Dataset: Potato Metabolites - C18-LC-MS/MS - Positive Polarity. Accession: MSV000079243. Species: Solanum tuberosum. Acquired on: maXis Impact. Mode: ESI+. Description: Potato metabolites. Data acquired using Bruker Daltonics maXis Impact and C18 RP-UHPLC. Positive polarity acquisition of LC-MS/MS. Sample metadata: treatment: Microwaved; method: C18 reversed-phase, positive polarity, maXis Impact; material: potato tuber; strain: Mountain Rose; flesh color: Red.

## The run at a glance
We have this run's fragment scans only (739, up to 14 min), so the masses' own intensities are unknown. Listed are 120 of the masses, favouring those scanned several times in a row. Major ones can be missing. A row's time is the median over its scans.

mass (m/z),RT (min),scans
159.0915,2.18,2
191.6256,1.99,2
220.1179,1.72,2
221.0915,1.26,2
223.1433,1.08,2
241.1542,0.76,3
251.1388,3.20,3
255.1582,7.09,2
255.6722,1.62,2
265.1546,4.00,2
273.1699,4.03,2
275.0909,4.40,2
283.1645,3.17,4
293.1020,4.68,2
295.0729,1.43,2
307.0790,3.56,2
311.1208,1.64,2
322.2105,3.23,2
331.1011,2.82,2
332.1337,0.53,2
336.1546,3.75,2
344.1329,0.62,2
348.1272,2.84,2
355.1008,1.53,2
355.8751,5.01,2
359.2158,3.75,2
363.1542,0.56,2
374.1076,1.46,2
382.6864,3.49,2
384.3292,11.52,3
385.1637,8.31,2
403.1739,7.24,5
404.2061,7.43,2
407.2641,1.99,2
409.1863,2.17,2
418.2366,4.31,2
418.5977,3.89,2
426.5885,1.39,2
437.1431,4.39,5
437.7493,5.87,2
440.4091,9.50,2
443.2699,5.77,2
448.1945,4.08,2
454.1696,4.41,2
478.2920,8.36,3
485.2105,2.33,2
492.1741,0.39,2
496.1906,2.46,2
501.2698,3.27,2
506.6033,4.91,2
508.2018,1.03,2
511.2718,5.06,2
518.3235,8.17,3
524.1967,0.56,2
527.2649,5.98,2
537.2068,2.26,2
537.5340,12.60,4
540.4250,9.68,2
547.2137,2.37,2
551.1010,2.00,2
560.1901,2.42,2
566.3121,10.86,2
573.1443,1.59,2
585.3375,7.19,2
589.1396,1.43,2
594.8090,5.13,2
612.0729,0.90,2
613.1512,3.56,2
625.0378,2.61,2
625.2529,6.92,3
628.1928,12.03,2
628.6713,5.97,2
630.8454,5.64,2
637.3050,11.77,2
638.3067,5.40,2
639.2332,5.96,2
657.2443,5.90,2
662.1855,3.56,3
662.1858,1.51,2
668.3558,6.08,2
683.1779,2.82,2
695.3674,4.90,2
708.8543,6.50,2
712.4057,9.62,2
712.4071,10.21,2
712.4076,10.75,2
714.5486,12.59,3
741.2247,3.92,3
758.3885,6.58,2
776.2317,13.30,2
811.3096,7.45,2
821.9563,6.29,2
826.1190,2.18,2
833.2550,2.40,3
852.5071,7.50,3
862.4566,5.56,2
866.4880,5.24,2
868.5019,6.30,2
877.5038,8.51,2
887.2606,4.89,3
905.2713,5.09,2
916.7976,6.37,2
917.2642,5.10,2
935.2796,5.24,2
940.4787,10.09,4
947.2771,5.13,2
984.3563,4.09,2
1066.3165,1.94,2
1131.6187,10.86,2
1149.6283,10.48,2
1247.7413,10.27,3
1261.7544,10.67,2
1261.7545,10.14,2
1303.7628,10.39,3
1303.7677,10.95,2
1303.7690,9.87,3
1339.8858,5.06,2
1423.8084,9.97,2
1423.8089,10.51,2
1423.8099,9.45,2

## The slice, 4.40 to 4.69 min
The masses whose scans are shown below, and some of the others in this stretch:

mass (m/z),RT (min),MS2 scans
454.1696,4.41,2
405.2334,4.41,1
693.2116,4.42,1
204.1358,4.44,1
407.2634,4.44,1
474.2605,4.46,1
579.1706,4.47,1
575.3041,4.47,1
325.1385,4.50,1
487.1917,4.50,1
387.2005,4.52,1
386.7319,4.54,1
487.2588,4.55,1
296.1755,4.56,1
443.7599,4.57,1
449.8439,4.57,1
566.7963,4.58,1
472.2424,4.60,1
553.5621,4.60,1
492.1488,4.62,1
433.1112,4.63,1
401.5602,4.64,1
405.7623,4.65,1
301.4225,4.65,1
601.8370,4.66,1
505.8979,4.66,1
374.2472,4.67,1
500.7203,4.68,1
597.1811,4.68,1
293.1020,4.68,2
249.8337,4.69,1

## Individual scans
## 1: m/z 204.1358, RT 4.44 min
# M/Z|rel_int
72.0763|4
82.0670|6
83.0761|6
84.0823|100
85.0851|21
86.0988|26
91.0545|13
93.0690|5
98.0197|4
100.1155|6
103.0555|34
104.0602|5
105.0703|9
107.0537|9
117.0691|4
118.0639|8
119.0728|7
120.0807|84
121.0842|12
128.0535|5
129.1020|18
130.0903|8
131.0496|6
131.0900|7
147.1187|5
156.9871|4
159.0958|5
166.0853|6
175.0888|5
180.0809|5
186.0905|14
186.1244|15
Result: Losses from the precursor: H2O to 186.1244.

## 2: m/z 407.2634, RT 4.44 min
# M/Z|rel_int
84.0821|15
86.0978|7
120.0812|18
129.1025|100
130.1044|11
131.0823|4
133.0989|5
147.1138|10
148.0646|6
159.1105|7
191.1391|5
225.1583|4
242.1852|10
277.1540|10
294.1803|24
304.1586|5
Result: [M+H]+ of C21H34N4O4; a weak lead is Lys-Phe-Leu, CC(C)CC(NC(=O)C(Cc1ccccc1)NC(=O)C(N)CCCCN)C(=O)O or something close to it. Estimated probability 0.52.
Peak formulas, by exact mass: m/z 294.1803 C15H24N3O3+; m/z 277.1540 C15H21N2O3+; m/z 242.1852 C12H24N3O2+; m/z 225.1583 C12H21N2O2+; m/z 191.1391 C8H19N2O3+; m/z 147.1138 C6H15N2O2+; m/z 131.0823 C5H11N2O2+; m/z 120.0812 C8H10N+

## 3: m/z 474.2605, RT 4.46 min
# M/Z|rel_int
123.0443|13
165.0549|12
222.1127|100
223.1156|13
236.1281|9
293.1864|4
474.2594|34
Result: Likely Di-dihydrocaffeoyl spermidine, O=C(CCc1ccc(O)c(O)c1)NCCCCNCCCNC(=O)CCc1ccc(O)c(O)c1 (C25H35N3O6, [M+H]+). Estimated probability 0.81.
Peak formulas, by exact mass: m/z 474.2594 precursor; m/z 293.1864 C16H25N2O3+; m/z 236.1281 C13H18NO3+ (piece *CCCCNC(=O)CCc1ccc(O)c(O)c1); m/z 222.1127 C12H16NO3+ (piece *CCCNC(=O)CCc1ccc(O)c(O)c1); m/z 165.0549 C9H9O3+ (piece *C(=O)CCc1ccc(O)c(O)c1); m/z 123.0443 C7H7O2+ (piece *Cc1ccc(O)c(O)c1)
Ranked candidates for C25H35N3O6 [M+H]+: Di-dihydrocaffeoyl spermidine, O=C(CCc1ccc(O)c(O)c1)NCCCCNCCCNC(=O)CCc1ccc(O)c(O)c1, p=0.81; NCCCCN(CCCNC(=O)CCc1ccc(O)c(O)c1)C(=O)CCc1ccc(O)c(O)c1, p=0.06; NCCCNCCCCN(C(=O)CCc1ccc(O)c(O)c1)C(=O)CCc1ccc(O)c(O)c1, p=0.03; NCCCN(CCCCNC(=O)CCc1ccc(O)c(O)c1)C(=O)CCc1ccc(O)c(O)c1, p=0.03; none of these, p=0.07

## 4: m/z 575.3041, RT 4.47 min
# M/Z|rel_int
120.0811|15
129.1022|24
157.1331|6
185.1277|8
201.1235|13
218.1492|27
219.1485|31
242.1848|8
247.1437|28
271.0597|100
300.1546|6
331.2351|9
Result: Tentative composition C24H43N6O10+. This spectrum alone may not be enough to confirm it. Estimated probability 0.53.
Peak formulas, by exact mass: m/z 300.1546 C13H22N3O5+; m/z 247.1437 C14H19N2O2+; m/z 219.1485 C13H19N2O+; m/z 218.1492 C9H20N3O3+; m/z 201.1235 C9H17N2O3+; m/z 185.1277 C9H17N2O2+; m/z 157.1331 C8H17N2O+; m/z 120.0811 C8H10N+

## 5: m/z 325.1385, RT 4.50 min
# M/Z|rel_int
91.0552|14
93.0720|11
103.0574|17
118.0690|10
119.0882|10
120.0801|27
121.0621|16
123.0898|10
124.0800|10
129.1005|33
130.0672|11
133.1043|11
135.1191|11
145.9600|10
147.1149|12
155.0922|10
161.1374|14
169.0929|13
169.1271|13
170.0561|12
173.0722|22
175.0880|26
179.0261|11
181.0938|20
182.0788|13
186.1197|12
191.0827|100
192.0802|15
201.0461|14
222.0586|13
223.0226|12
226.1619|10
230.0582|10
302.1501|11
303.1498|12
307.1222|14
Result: Tentative composition C15H21N2O6+. This spectrum alone may not be enough to confirm it.

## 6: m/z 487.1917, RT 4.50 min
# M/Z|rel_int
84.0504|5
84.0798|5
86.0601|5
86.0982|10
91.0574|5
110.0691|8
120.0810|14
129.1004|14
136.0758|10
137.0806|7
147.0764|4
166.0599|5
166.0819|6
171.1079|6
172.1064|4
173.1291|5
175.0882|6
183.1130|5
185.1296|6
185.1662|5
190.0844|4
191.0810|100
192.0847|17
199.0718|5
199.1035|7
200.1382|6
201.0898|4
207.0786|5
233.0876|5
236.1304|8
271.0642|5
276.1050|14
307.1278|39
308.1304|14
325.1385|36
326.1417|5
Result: Losses from the precursor: C6H10O5 to 325.1385, C6H12O6 to 307.1278. Small ions: 120.0810 C8H10N+, 86.0601 C4H8NO+.

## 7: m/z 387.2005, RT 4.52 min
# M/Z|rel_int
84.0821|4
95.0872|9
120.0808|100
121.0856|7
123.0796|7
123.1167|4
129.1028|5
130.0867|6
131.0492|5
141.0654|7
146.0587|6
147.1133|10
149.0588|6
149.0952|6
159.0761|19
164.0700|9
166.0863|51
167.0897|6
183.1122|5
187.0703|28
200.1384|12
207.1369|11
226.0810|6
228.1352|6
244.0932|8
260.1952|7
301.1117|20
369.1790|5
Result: Losses from the precursor: C6H12O6 to 207.1369. Small ions: 141.0654 C6H9N2O2+, 130.0867 C6H12NO2+, 120.0808 C8H10N+. Possible markers: 120.0808 (phenylalanine immonium).

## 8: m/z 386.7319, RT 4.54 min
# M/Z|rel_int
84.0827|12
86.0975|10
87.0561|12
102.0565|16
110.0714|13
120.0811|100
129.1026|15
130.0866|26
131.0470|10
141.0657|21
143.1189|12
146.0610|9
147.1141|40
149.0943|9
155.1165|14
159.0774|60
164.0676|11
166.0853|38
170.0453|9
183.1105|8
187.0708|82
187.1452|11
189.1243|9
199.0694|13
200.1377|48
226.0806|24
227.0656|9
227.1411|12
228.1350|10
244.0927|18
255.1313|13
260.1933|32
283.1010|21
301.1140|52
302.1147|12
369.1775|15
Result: Small ions: 143.1189 C7H15N2O+, 130.0866 C6H12NO2+, 120.0811 C8H10N+, 87.0561 C3H7N2O+. Possible markers: 120.0811 (phenylalanine immonium).

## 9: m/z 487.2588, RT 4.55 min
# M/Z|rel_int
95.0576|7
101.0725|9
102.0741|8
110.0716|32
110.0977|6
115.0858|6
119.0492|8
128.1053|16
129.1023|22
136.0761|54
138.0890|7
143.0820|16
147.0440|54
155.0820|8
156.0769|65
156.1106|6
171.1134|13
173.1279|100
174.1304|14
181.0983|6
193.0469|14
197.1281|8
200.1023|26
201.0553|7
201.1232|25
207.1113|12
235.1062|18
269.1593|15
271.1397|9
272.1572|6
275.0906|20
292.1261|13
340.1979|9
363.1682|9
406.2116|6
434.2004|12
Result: Small ions: 136.0761 C8H10NO+, 115.0858 C5H11N2O+. Possible markers: 136.0761 (tyrosine immonium).

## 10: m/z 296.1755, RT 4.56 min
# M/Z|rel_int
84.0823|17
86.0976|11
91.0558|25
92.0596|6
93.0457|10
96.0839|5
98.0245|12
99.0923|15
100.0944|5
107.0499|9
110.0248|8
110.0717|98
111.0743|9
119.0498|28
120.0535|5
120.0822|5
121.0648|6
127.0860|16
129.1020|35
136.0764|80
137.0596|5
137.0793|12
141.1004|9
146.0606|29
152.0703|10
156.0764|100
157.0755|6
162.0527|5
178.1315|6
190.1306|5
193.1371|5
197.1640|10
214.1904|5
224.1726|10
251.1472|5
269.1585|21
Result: Small ions: 157.0755 C10H9N2+, 136.0764 C8H10NO+, 107.0499 C7H7O+, 99.0923 C5H11N2+. Possible markers: 136.0764 (tyrosine immonium).

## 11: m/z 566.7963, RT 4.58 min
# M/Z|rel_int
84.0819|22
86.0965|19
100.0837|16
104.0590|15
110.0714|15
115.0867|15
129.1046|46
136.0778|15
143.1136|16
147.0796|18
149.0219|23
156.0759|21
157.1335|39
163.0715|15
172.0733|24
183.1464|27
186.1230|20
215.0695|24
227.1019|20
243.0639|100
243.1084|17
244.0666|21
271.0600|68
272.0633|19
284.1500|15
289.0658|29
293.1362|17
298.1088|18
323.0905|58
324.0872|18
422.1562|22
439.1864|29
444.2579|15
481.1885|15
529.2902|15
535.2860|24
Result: Small ions: 115.0867 C5H11N2O+, 86.0965 C5H12N+, 84.0819 C5H10N+. Possible markers: 86.0965 (leucine or isoleucine immonium), 84.0819 (lysine or pipecolate immonium).

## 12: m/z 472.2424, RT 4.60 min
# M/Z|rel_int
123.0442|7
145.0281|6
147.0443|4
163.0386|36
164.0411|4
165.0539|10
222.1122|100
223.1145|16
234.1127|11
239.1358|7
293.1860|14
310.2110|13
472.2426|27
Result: [M+H]+ of C25H33N3O6; best candidate, uncertain: O=C(C=Cc1ccc(O)c(O)c1)NCCCCNCCCNC(=O)CCc1ccc(O)c(O)c1. Estimated probability 0.60.
Peak formulas, by exact mass: m/z 472.2426 precursor; m/z 310.2110 C16H28N3O3+; m/z 293.1860 C16H25N2O3+; m/z 234.1127 C13H16NO3+; m/z 222.1122 C12H16NO3+; m/z 165.0539 C9H9O3+; m/z 163.0386 C9H7O3+; m/z 147.0443 C9H7O2+; m/z 145.0281 C9H5O2+; m/z 123.0442 C7H7O2+
Ranked candidates for C25H33N3O6 [M+H]+: O=C(C=Cc1ccc(O)c(O)c1)NCCCCNCCCNC(=O)CCc1ccc(O)c(O)c1, p=0.60; none of these, p=0.40

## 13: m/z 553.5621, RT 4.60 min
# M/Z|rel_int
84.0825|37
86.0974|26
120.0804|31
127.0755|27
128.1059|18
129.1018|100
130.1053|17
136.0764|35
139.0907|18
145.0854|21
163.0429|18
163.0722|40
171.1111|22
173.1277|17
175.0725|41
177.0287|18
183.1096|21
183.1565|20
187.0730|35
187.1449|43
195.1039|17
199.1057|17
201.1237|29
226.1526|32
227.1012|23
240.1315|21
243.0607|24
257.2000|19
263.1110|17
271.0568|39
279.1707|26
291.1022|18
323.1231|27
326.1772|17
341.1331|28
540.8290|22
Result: Small ions: 136.0764 C8H10NO+, 120.0804 C8H10N+, 86.0974 C5H12N+. Possible markers: 136.0764 (tyrosine immonium), 120.0804 (phenylalanine immonium), 86.0974 (leucine or isoleucine immonium).

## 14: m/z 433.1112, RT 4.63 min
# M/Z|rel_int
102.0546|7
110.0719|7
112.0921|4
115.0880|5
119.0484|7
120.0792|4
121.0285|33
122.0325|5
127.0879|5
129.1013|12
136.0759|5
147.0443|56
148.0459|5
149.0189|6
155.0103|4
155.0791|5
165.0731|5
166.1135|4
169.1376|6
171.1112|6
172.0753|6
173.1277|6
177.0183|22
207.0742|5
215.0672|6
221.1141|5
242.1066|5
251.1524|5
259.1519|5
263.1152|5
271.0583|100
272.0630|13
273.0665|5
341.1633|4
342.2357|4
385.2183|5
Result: Losses from the precursor: C6H10O5 to 271.0583. Small ions: 102.0546 C4H8NO2+. Formula candidates: C15H22N4O9P+, score 0.15.

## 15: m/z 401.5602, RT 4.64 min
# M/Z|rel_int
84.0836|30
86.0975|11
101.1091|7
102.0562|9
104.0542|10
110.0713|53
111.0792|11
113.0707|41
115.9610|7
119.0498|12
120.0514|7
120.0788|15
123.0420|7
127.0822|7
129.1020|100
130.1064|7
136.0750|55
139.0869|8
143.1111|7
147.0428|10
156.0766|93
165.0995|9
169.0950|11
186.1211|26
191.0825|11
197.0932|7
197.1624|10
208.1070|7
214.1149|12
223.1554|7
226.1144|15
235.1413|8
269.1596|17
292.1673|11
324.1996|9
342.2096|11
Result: Small ions: 139.0869 C7H11N2O+, 113.0707 C5H9N2O+, 86.0975 C5H12N+.

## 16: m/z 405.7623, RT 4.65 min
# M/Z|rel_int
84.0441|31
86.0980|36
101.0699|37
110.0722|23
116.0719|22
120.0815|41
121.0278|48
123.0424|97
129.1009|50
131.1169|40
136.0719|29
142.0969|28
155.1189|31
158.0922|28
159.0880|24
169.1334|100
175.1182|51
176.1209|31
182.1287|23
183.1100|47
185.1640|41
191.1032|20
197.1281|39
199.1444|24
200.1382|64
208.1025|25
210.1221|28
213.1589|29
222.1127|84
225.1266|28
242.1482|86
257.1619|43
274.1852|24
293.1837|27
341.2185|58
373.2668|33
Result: Small ions: 155.1189 C8H15N2O+, 120.0815 C8H10N+, 101.0699 C4H9N2O+, 84.0441 C4H6NO+. Possible markers: 120.0815 (phenylalanine immonium), 84.0441 (glutamate or glutamine fragment).

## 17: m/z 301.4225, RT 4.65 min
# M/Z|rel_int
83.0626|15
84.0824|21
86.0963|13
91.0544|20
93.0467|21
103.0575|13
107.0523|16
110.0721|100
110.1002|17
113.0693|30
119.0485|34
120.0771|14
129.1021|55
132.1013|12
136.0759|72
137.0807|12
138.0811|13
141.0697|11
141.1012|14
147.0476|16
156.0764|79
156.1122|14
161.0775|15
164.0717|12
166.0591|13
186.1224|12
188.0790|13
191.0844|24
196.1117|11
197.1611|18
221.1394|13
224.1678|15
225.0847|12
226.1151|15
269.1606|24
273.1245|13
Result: Small ions: 91.0544 C7H7+, 86.0963 C5H12N+. Possible markers: 91.0544 (benzyl or tropylium).

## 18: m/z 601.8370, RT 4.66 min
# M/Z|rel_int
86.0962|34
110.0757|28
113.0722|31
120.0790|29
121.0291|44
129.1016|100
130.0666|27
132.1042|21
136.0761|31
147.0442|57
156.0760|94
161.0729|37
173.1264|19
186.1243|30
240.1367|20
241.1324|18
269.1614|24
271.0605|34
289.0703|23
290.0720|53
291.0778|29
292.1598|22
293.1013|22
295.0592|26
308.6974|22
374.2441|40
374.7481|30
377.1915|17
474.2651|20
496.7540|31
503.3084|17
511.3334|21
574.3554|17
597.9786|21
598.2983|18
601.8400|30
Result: Small ions: 156.0760 C6H10N3O2+, 136.0761 C8H10NO+, 86.0962 C5H12N+. Possible markers: 136.0761 (tyrosine immonium), 86.0962 (leucine or isoleucine immonium).

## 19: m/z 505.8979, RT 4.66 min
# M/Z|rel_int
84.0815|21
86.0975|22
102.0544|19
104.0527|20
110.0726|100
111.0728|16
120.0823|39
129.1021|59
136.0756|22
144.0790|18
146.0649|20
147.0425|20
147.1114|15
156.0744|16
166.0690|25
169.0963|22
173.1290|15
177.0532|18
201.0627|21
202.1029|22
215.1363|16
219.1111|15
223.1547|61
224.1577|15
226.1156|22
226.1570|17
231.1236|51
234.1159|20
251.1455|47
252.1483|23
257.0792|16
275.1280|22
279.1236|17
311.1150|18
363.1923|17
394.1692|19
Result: Small ions: 102.0544 C4H8NO2+, 86.0975 C5H12N+, 84.0815 C5H10N+. Possible markers: 86.0975 (leucine or isoleucine immonium), 84.0815 (lysine or pipecolate immonium).

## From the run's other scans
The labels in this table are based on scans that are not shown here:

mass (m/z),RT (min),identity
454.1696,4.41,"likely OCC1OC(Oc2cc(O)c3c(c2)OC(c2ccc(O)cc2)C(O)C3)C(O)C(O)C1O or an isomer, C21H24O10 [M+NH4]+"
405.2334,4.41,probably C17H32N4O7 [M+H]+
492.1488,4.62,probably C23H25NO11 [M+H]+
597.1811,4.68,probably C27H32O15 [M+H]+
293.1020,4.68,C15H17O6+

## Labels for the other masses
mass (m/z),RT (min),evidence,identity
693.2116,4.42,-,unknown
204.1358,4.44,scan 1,unknown
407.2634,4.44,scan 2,"tentatively Lys-Phe-Leu or an isomer, C21H34N4O4 [M+H]+"
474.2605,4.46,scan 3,"likely Di-dihydrocaffeoyl spermidine, C25H35N3O6 [M+H]+"
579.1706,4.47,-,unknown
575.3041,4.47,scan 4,tentatively C24H43N6O10+
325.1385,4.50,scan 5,tentatively C15H21N2O6+
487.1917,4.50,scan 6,unknown
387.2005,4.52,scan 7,unknown
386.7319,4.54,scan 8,unknown
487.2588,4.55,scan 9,unknown
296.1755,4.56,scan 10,unknown
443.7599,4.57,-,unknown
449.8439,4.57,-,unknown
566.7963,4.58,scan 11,unknown
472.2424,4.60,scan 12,"tentatively O=C(C=Cc1ccc(O)c(O)c1)NCCCCNCCCNC(=O)CCc1ccc(O)c(O)c1, C25H33N3O6 [M+H]+"
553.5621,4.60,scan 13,unknown
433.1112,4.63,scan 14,unknown
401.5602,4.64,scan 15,unknown
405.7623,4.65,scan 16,unknown
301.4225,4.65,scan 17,unknown
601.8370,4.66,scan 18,unknown
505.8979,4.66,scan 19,unknown
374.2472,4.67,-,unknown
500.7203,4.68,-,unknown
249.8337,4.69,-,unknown